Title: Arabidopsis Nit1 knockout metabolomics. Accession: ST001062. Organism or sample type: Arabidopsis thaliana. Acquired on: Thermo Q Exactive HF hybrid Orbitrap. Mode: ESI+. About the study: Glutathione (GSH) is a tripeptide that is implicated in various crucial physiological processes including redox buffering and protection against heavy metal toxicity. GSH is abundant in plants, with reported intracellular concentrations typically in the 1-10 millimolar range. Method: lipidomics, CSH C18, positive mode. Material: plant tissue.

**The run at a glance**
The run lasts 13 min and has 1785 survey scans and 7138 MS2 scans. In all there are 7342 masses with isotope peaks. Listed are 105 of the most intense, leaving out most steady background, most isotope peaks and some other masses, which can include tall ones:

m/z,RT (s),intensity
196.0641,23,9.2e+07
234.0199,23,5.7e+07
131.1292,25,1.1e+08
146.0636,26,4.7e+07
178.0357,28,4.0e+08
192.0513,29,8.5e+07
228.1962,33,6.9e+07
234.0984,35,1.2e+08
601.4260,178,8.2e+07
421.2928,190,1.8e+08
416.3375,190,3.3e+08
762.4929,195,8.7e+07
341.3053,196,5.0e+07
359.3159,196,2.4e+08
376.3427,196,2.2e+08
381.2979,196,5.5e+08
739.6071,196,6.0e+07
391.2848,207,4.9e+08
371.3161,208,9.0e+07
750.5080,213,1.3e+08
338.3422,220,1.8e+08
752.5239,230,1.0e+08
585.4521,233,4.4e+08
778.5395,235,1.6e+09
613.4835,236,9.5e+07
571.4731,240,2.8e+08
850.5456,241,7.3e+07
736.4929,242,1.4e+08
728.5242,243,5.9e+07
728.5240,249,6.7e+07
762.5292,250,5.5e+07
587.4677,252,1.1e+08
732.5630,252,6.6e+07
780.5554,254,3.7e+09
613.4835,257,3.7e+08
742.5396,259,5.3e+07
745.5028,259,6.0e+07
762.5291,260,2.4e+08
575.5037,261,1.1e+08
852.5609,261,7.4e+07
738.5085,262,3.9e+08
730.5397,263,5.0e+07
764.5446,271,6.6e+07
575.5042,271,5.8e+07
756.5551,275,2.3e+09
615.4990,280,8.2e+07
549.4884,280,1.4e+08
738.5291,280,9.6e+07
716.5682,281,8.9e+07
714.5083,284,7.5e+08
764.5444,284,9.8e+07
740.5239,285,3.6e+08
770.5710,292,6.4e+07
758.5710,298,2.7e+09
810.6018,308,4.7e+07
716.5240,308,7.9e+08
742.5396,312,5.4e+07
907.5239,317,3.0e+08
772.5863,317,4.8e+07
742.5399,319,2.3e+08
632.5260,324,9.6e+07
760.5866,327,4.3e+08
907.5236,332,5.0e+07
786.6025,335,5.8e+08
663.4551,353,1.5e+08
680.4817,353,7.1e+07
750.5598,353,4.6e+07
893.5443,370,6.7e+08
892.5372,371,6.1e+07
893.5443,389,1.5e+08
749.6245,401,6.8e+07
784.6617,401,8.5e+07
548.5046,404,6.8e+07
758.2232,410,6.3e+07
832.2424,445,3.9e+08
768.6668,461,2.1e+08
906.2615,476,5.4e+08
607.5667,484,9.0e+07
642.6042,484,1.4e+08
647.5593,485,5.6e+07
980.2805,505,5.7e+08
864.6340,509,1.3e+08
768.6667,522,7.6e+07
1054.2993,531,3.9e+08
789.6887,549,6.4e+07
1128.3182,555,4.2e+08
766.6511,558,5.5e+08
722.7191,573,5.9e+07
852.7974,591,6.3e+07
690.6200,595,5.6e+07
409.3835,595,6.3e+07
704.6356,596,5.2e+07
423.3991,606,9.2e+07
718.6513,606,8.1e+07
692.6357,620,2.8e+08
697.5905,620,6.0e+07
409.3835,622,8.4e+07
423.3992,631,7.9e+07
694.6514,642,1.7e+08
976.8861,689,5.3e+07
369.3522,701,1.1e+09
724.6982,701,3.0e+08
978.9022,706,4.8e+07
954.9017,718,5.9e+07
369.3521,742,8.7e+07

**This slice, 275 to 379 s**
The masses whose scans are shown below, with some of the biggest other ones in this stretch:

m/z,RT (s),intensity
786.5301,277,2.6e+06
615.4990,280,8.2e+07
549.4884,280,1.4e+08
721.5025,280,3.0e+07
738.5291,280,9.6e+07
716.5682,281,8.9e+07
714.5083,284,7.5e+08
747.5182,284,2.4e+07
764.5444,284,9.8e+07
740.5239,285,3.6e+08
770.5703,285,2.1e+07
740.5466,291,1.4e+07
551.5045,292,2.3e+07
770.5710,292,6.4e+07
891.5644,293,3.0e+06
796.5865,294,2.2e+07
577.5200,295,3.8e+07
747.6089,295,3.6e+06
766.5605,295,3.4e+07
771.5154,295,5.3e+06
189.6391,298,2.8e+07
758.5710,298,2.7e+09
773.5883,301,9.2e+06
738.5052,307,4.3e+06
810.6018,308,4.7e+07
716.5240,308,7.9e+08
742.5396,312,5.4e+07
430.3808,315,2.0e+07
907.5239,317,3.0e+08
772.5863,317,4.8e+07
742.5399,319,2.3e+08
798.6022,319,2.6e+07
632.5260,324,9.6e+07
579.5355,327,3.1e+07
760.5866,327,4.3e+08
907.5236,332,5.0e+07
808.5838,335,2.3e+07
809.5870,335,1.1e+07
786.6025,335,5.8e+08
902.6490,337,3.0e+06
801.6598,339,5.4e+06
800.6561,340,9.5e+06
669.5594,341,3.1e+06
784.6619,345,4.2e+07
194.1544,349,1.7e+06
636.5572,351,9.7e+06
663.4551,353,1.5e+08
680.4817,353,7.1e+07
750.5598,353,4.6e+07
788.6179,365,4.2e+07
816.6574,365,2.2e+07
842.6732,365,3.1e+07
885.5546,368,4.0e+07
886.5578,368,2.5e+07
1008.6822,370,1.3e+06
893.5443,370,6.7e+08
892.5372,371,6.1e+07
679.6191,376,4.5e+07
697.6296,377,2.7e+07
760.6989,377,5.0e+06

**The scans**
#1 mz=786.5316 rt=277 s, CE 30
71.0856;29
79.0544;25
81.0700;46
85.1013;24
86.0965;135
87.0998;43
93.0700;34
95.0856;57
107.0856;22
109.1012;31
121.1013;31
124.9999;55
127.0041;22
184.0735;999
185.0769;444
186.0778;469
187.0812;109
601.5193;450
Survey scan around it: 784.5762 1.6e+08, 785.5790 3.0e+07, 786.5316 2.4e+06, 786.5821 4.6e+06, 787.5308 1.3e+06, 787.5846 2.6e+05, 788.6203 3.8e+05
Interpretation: C42H77NO10P+; most likely C42H76NO10P as [M+H]+. No structure assigned. Likely class: Glycerophospholipids. A better scan would help confirm this. The spectrum may be mixed.
Fragment ions: m/z 81.0700 C6H9+; m/z 86.0965 C5H12N+; m/z 95.0856 C7H11+; m/z 124.9999 C2H6O4P+; m/z 184.0735 C5H15NO4P+; m/z 601.5193 C39H69O4+ (loss of C3H8NO6P)

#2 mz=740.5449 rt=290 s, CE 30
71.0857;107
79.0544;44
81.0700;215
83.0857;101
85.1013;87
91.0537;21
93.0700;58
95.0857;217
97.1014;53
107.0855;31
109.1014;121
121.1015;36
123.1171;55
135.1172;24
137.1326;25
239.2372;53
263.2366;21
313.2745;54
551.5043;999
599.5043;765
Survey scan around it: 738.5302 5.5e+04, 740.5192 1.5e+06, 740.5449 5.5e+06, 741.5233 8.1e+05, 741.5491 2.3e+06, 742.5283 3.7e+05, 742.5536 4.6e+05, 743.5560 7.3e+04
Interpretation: Composition C38H79NO10P+; not identified further. A better scan would help confirm this.
Fragment ions: m/z 71.0857 C5H11+; m/z 79.0544 C6H7+; m/z 81.0700 C6H9+; m/z 83.0857 C6H11+; m/z 85.1013 C6H13+; m/z 93.0700 C7H9+; m/z 95.0857 C7H11+; m/z 97.1014 C7H13+; m/z 109.1014 C8H13+; m/z 123.1171 C9H15+; m/z 239.2372 C16H31O+; m/z 313.2745 C19H37O3+; m/z 551.5043 C35H67O4+

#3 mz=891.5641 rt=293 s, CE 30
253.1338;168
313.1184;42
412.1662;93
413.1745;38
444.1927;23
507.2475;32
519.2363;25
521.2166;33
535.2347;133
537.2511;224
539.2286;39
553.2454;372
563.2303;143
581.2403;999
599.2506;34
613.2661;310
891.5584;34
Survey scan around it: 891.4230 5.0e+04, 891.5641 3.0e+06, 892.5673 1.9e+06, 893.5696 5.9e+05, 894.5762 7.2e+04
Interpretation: Best ion formula, uncertain: C54H75N4O7+.
Fragment ions: m/z 253.1338 C16H17N2O+; m/z 313.1184 C17H17N2O4+; m/z 412.1662 C25H22N3O3+; m/z 535.2347 C32H31N4O4+; m/z 537.2511 C32H33N4O4+; m/z 553.2454 C32H33N4O5+; m/z 563.2303 C33H31N4O5+; m/z 581.2403 C33H33N4O6+; m/z 613.2661 C34H37N4O7+; m/z 891.5584 precursor

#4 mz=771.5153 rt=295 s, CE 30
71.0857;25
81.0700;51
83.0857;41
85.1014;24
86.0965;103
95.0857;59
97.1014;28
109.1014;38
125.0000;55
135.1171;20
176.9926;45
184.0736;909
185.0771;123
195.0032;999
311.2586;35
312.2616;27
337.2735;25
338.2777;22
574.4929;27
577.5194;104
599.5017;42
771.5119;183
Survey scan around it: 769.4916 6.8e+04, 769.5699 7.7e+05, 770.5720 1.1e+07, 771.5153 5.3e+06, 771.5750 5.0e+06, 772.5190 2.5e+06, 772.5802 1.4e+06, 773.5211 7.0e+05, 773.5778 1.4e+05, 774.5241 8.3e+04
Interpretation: Low-mass fragments fit 95.0857 C7H11+, 86.0965 C5H12N+, 81.0700 C6H9+.

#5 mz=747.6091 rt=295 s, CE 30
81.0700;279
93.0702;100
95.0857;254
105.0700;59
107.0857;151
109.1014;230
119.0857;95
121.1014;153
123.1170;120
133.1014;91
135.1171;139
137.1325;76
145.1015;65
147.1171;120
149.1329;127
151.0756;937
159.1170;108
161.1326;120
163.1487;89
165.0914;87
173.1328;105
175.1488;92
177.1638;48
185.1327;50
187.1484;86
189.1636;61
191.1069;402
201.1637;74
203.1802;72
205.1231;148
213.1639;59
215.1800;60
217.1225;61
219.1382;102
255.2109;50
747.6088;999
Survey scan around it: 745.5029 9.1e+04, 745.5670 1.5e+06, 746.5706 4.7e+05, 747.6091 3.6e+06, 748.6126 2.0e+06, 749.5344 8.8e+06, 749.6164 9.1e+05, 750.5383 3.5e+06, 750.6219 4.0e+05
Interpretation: Formula candidates: C53H79O2+ 0.80. The first would be C53H78O2 as [M+H]+. Assuming C53H79O2+: assigned product ions: 255.2109 C19H27+, 219.1382 C14H19O2+, 217.1225 C14H17O2+, 215.1800 C16H23+, 213.1639 C16H21+, 205.1231 C13H17O2+, 203.1802 C15H23+, 201.1637 C15H21+, 191.1069 C12H15O2+, 189.1636 C14H21+, 187.1484 C14H19+, 185.1327 C14H17+, 177.1638 C13H21+, 175.1488 C13H19+, 173.1328 C13H17+, 165.0914 C10H13O2+, 163.1487 C12H19+, 161.1326 C12H17+, 159.1170 C12H15+, 151.0756 C9H11O2+, 149.1329 C11H17+, 147.1171 C11H15+, 145.1015 C11H13+, 137.1325 C10H17+, 135.1171 C10H15+, 133.1014 C10H13+, 123.1170 C9H15+, 119.0857 C9H11+, 109.1014 C8H13+, 107.0857 C8H11+, 105.0700 C8H9+, 95.0857 C7H11+, 93.0702 C7H9+, 81.0700 C6H9+.

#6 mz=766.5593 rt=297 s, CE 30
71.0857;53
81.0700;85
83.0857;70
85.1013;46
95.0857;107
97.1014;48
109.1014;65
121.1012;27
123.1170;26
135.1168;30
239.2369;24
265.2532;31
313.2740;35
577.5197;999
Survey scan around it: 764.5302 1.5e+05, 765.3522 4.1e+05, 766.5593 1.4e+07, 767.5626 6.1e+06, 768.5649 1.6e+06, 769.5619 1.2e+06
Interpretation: Level 3: PG 34:1 | C40H77O10P | [M+NH4]+.
Fragment ions: m/z 71.0857 C5H11+; m/z 81.0700 C6H9+; m/z 83.0857 C6H11+; m/z 85.1013 C6H13+; m/z 95.0857 C7H11+; m/z 97.1014 C7H13+; m/z 109.1014 C8H13+; m/z 577.5197 C37H69O4+

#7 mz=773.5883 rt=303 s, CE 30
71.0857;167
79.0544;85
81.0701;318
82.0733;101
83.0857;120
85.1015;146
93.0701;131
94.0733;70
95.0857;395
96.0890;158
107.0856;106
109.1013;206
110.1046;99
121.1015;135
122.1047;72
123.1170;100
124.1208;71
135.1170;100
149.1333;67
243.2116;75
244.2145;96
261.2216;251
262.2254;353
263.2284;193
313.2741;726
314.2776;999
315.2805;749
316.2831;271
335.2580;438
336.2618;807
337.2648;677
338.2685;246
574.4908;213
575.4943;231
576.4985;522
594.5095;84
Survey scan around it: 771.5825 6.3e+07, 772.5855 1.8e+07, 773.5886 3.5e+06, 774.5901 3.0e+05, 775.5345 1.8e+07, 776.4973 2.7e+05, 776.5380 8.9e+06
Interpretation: Best ion formula, uncertain: C43H83NO8P+. What was isolated is the M+1 isotope of that ion.

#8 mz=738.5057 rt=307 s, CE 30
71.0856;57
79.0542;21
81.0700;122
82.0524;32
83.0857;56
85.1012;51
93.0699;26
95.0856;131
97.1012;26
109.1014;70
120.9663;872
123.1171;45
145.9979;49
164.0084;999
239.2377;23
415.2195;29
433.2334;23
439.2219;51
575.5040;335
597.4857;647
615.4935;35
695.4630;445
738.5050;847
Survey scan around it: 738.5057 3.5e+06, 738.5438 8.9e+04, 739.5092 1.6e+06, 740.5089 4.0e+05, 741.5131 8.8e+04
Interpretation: C39H74NNaO8P+; most likely C39H74NO8P as [M+Na]+. No structure assigned. Likely class: Glycerophospholipids.
Fragment ions: m/z 71.0856 C5H11+; m/z 81.0700 C6H9+; m/z 83.0857 C6H11+; m/z 85.1012 C6H13+; m/z 95.0856 C7H11+; m/z 109.1014 C8H13+; m/z 123.1171 C9H15+; m/z 145.9979 C2H6NNaO3P+; m/z 164.0084 C2H8NNaO4P+; m/z 439.2219 C21H37NaO6P+; m/z 575.5040 C37H67O4+ (loss of C2H7NNaO4P); m/z 597.4857 C37H66NaO4+ (loss of C2H8NO4P); m/z 695.4630 C37H69NaO8P+ (loss of C2H5N); m/z 738.5050 precursor

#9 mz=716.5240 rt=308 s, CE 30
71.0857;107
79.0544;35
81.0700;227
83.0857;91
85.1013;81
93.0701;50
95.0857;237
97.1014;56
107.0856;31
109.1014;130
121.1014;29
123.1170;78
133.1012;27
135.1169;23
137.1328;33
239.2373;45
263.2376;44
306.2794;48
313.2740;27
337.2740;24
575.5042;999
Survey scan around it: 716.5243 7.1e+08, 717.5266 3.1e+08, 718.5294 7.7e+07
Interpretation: Elutes with scan 8, and together they fit one molecule, C39H74NO8P, as [M+Na]+ there and [M+H]+ here. Level 3: PE 34:2 | C39H74NO8P | [M+H]+.
Fragment ions: m/z 71.0857 C5H11+; m/z 81.0700 C6H9+; m/z 83.0857 C6H11+; m/z 85.1013 C6H13+; m/z 93.0701 C7H9+; m/z 95.0857 C7H11+; m/z 97.1014 C7H13+; m/z 109.1014 C8H13+; m/z 123.1170 C9H15+; m/z 239.2373 C16H31O+; m/z 263.2376 C18H31O+; m/z 306.2794 C20H36NO+; m/z 575.5042 C37H67O4+ (loss of C2H8NO4P)

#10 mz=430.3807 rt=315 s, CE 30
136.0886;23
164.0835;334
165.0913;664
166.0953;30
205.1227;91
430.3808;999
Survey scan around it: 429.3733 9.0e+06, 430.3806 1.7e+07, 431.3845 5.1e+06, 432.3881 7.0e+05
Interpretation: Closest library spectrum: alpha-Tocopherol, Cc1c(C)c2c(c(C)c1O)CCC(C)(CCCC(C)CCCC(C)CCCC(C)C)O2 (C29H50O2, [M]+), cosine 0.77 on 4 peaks; too weak to name it. Low-mass fragments fit 165.0913 C10H13O2+.

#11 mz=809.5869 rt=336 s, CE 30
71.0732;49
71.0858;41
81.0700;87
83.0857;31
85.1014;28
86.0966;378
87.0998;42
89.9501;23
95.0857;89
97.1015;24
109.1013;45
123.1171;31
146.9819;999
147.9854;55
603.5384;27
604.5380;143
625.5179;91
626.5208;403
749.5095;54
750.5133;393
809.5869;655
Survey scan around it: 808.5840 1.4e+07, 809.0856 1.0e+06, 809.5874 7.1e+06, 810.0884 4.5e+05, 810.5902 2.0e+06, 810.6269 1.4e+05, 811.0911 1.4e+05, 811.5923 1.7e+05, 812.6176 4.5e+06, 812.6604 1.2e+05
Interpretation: Tentatively the lipid PC 36:2 (C44H84NO8P, [M+Na]+). What was isolated is the M+1 isotope of that ion.

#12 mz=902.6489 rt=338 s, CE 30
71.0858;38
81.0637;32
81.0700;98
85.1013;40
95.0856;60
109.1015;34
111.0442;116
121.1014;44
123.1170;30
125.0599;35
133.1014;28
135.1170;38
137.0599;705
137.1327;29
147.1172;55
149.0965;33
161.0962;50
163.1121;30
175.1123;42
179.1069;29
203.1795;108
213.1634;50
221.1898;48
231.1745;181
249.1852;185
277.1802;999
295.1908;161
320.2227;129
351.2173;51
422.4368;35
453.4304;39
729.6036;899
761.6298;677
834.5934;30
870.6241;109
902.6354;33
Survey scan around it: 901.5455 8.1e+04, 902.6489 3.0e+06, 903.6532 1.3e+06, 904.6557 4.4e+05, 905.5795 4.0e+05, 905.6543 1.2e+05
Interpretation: Losses from the precursor: CH4O to 870.6241, C2H8NO4P to 761.6298. Low-mass fragments fit 147.1172 C11H15+, 137.0599 C8H9O2+, 111.0442 C6H7O2+, 95.0856 C7H11+, 81.0700 C6H9+.

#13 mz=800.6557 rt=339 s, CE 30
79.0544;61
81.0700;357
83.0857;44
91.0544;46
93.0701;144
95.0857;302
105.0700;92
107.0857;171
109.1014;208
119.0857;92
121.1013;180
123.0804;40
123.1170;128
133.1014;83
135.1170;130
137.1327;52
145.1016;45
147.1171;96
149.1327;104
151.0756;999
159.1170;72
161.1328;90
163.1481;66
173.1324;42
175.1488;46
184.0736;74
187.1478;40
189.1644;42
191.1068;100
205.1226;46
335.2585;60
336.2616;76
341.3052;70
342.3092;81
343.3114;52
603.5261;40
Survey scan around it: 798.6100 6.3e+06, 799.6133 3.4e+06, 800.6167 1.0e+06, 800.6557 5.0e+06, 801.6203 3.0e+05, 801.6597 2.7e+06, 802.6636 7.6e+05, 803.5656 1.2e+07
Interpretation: Low-mass fragments fit 163.1481 C12H19+, 161.1328 C12H17+, 159.1170 C12H15+, 151.0756 C9H11O2+, 149.1327 C11H17+, 147.1171 C11H15+, 137.1327 C10H17+, 135.1170 C10H15+, 133.1014 C10H13+, 123.1170 C9H15+, 119.0857 C9H11+, 109.1014 C8H13+, 107.0857 C8H11+, 105.0700 C8H9+, 95.0857 C7H11+, 93.0701 C7H9+, 81.0700 C6H9+, 79.0544 C6H7+.

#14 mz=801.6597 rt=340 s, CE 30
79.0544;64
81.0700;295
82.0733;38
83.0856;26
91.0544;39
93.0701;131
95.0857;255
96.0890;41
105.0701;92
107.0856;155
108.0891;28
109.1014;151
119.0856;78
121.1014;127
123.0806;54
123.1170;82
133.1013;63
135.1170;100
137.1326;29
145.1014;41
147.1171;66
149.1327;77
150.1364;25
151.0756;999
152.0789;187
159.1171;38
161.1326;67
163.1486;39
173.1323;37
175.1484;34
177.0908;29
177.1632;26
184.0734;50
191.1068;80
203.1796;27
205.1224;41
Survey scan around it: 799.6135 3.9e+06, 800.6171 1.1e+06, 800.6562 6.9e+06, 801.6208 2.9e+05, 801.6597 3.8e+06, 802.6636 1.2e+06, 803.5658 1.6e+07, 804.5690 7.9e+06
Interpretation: Low-mass fragments fit 161.1326 C12H17+, 151.0756 C9H11O2+, 149.1327 C11H17+, 147.1171 C11H15+, 135.1170 C10H15+, 133.1013 C10H13+, 123.1170 C9H15+, 123.0806 C8H11O+, 119.0856 C9H11+, 109.1014 C8H13+, 107.0856 C8H11+, 105.0701 C8H9+, 95.0857 C7H11+, 93.0701 C7H9+, 81.0700 C6H9+, 79.0544 C6H7+.

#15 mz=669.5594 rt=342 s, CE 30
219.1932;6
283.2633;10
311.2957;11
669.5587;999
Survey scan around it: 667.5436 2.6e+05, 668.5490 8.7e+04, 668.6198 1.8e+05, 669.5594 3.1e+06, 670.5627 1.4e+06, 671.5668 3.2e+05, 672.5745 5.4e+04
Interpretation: C45H74NaO2+; most likely C45H74O2 as [M+Na]+. No structure assigned. This ion alone may not settle the call.
Fragment ions: m/z 283.2633 C18H35O2+; m/z 311.2957 C20H39O2+; m/z 669.5587 precursor

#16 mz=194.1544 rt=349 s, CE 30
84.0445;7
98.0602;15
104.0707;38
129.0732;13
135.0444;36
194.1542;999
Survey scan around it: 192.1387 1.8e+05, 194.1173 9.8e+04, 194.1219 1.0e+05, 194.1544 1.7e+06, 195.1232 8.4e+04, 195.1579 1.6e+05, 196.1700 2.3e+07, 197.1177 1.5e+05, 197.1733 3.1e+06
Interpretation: Best ion formula, uncertain: C12H20NO+. The call may need more than this one scan.

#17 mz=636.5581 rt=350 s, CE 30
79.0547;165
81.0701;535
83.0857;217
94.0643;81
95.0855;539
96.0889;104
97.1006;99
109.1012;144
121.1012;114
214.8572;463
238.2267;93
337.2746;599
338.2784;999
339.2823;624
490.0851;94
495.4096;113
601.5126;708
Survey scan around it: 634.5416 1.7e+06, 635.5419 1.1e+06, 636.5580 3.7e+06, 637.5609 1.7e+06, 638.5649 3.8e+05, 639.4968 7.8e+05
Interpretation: Composition C39H74NO5+; not identified further.

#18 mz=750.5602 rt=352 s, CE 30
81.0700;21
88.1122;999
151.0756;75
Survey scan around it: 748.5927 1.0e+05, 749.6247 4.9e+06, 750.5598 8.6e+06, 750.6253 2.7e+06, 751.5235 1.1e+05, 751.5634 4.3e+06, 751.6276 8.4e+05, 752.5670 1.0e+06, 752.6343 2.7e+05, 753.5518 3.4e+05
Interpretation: Low-mass fragments fit 151.0756 C9H11O2+, 88.1122 C5H14N+.

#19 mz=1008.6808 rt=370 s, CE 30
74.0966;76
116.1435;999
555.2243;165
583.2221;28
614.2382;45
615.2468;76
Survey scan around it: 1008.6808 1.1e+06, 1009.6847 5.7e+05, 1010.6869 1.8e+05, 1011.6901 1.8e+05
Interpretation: Low-mass fragments fit 116.1435 C7H18N+, 74.0966 C4H12N+.

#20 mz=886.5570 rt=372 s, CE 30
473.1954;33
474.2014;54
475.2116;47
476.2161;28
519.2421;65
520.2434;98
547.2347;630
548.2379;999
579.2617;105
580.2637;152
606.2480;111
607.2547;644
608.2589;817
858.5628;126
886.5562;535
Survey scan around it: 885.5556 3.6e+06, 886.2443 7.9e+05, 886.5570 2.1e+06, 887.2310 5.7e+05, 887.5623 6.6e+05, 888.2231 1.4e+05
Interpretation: Best ion formula, uncertain: C55H73N4O6+. What was isolated is the M+1 isotope of that ion.

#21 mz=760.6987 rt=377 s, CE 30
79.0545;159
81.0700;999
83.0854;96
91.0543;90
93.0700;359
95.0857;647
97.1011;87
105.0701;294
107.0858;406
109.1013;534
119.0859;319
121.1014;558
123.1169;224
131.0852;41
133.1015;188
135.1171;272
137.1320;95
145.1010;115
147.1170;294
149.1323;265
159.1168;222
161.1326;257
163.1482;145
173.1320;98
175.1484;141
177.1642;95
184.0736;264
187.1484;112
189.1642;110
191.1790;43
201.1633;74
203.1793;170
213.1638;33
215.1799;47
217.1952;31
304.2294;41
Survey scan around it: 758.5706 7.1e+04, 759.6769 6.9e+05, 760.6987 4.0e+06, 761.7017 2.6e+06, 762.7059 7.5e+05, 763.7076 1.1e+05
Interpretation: Low-mass fragments fit 163.1482 C12H19+, 161.1326 C12H17+, 159.1168 C12H15+, 149.1323 C11H17+, 147.1170 C11H15+, 145.1010 C11H13+, 135.1171 C10H15+, 133.1015 C10H13+, 123.1169 C9H15+, 119.0859 C9H11+, 109.1013 C8H13+, 107.0858 C8H11+, 105.0701 C8H9+, 97.1011 C7H13+, 95.0857 C7H11+, 93.0700 C7H9+, 91.0543 C7H7+, 83.0854 C6H11+, 81.0700 C6H9+, 79.0545 C6H7+.

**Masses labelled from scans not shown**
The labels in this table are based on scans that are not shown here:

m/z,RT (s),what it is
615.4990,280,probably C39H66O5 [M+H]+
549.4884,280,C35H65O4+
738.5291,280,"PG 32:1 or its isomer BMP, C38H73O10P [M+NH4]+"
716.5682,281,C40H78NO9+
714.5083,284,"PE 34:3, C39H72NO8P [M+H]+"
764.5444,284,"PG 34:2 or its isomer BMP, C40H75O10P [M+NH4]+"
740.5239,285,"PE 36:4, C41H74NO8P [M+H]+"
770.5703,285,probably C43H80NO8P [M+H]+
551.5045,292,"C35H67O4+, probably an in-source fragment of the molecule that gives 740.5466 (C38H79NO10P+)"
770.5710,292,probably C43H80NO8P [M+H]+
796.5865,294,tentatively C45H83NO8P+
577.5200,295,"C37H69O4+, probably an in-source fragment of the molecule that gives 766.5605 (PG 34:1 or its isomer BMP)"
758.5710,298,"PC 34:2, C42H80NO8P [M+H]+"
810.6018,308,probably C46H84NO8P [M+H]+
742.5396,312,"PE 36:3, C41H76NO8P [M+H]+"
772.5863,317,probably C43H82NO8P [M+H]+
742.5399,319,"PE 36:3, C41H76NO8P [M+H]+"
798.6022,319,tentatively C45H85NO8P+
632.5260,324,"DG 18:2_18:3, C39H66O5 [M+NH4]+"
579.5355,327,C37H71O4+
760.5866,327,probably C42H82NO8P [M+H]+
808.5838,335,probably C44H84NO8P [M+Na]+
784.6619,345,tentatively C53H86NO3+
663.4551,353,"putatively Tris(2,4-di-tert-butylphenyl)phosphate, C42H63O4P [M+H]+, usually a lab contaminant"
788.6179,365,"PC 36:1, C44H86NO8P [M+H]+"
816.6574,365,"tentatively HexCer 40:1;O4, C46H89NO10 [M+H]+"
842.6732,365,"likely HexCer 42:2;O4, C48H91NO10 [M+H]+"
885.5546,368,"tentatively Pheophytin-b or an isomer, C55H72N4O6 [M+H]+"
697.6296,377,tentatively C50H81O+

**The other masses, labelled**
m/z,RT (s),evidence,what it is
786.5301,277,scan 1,probably C42H76NO10P [M+H]+ (the spectrum may be mixed)
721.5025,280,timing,probably [M+H]+ of the molecule that gives 738.5291 (PG 32:1 or its isomer BMP)
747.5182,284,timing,probably [M+H]+ of the molecule that gives 764.5444 (PG 34:2 or its isomer BMP)
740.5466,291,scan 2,probably C38H79NO10P+
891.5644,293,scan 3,tentatively C54H75N4O7+
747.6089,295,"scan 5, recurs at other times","unknown (perhaps background, or a peak's tail)"
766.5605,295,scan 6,"PG 34:1 or its isomer BMP, C40H77O10P [M+NH4]+"
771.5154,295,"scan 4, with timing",probably [M+Na]+ of the molecule that gives 766.5605 (PG 34:1 or its isomer BMP)
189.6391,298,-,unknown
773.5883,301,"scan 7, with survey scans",probably an isotope peak of 770.5790
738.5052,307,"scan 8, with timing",probably [M+Na]+ of the molecule that gives 716.5240 (PE 34:2)
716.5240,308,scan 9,"PE 34:2, C39H74NO8P [M+H]+"
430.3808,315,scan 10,unknown
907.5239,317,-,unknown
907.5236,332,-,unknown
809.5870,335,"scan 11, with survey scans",probably an isotope peak of 808.5838
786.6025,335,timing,probably [M+H]+ of the molecule that gives 808.5838 (C44H84NO8P)
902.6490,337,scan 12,unknown
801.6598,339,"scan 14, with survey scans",probably an isotope peak of 800.6561
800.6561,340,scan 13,unknown
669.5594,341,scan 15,probably C45H74O2 [M+Na]+
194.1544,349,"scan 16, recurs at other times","tentatively C12H20NO+ (perhaps background, or a peak's tail)"
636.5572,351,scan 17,probably C39H74NO5+
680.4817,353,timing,"probably [M+NH4]+ of the molecule that gives 663.4551 (putatively Tris(2,4-di-tert-butylphenyl)phosphate), usually a lab contaminant"
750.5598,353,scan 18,unknown
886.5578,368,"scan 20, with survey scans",probably an isotope peak of 885.5546
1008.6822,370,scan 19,unknown
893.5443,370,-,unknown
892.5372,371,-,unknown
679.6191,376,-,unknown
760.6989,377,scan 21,unknown

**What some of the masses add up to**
- At 280 s, 2 masses probably come from one molecule, PG 32:1 or its isomer BMP (C38H73O10P): 738.5291 [M+NH4]+ and 721.5025 [M+H]+.
- At 284 s, 2 masses probably come from one molecule, PG 34:2 or its isomer BMP (C40H75O10P): 764.5444 [M+NH4]+ and 747.5182 [M+H]+.
- At 295 s, 3 masses probably come from one molecule, PG 34:1 or its isomer BMP (C40H77O10P): 766.5605 [M+NH4]+, 771.5154 [M+Na]+ and 577.5200 fragment.
- At 308 s, 2 masses probably come from one molecule, PE 34:2 (C39H74NO8P): 716.5240 [M+H]+ and 738.5052 [M+Na]+.
- At 335 s, 2 masses probably come from one molecule, C44H84NO8P: 808.5838 [M+Na]+ and 786.6025 [M+H]+.
- At 353 s, 2 masses probably come from one molecule, putatively Tris(2,4-di-tert-butylphenyl)phosphate (C42H63O4P), usually a lab contaminant: 663.4551 [M+H]+ and 680.4817 [M+NH4]+.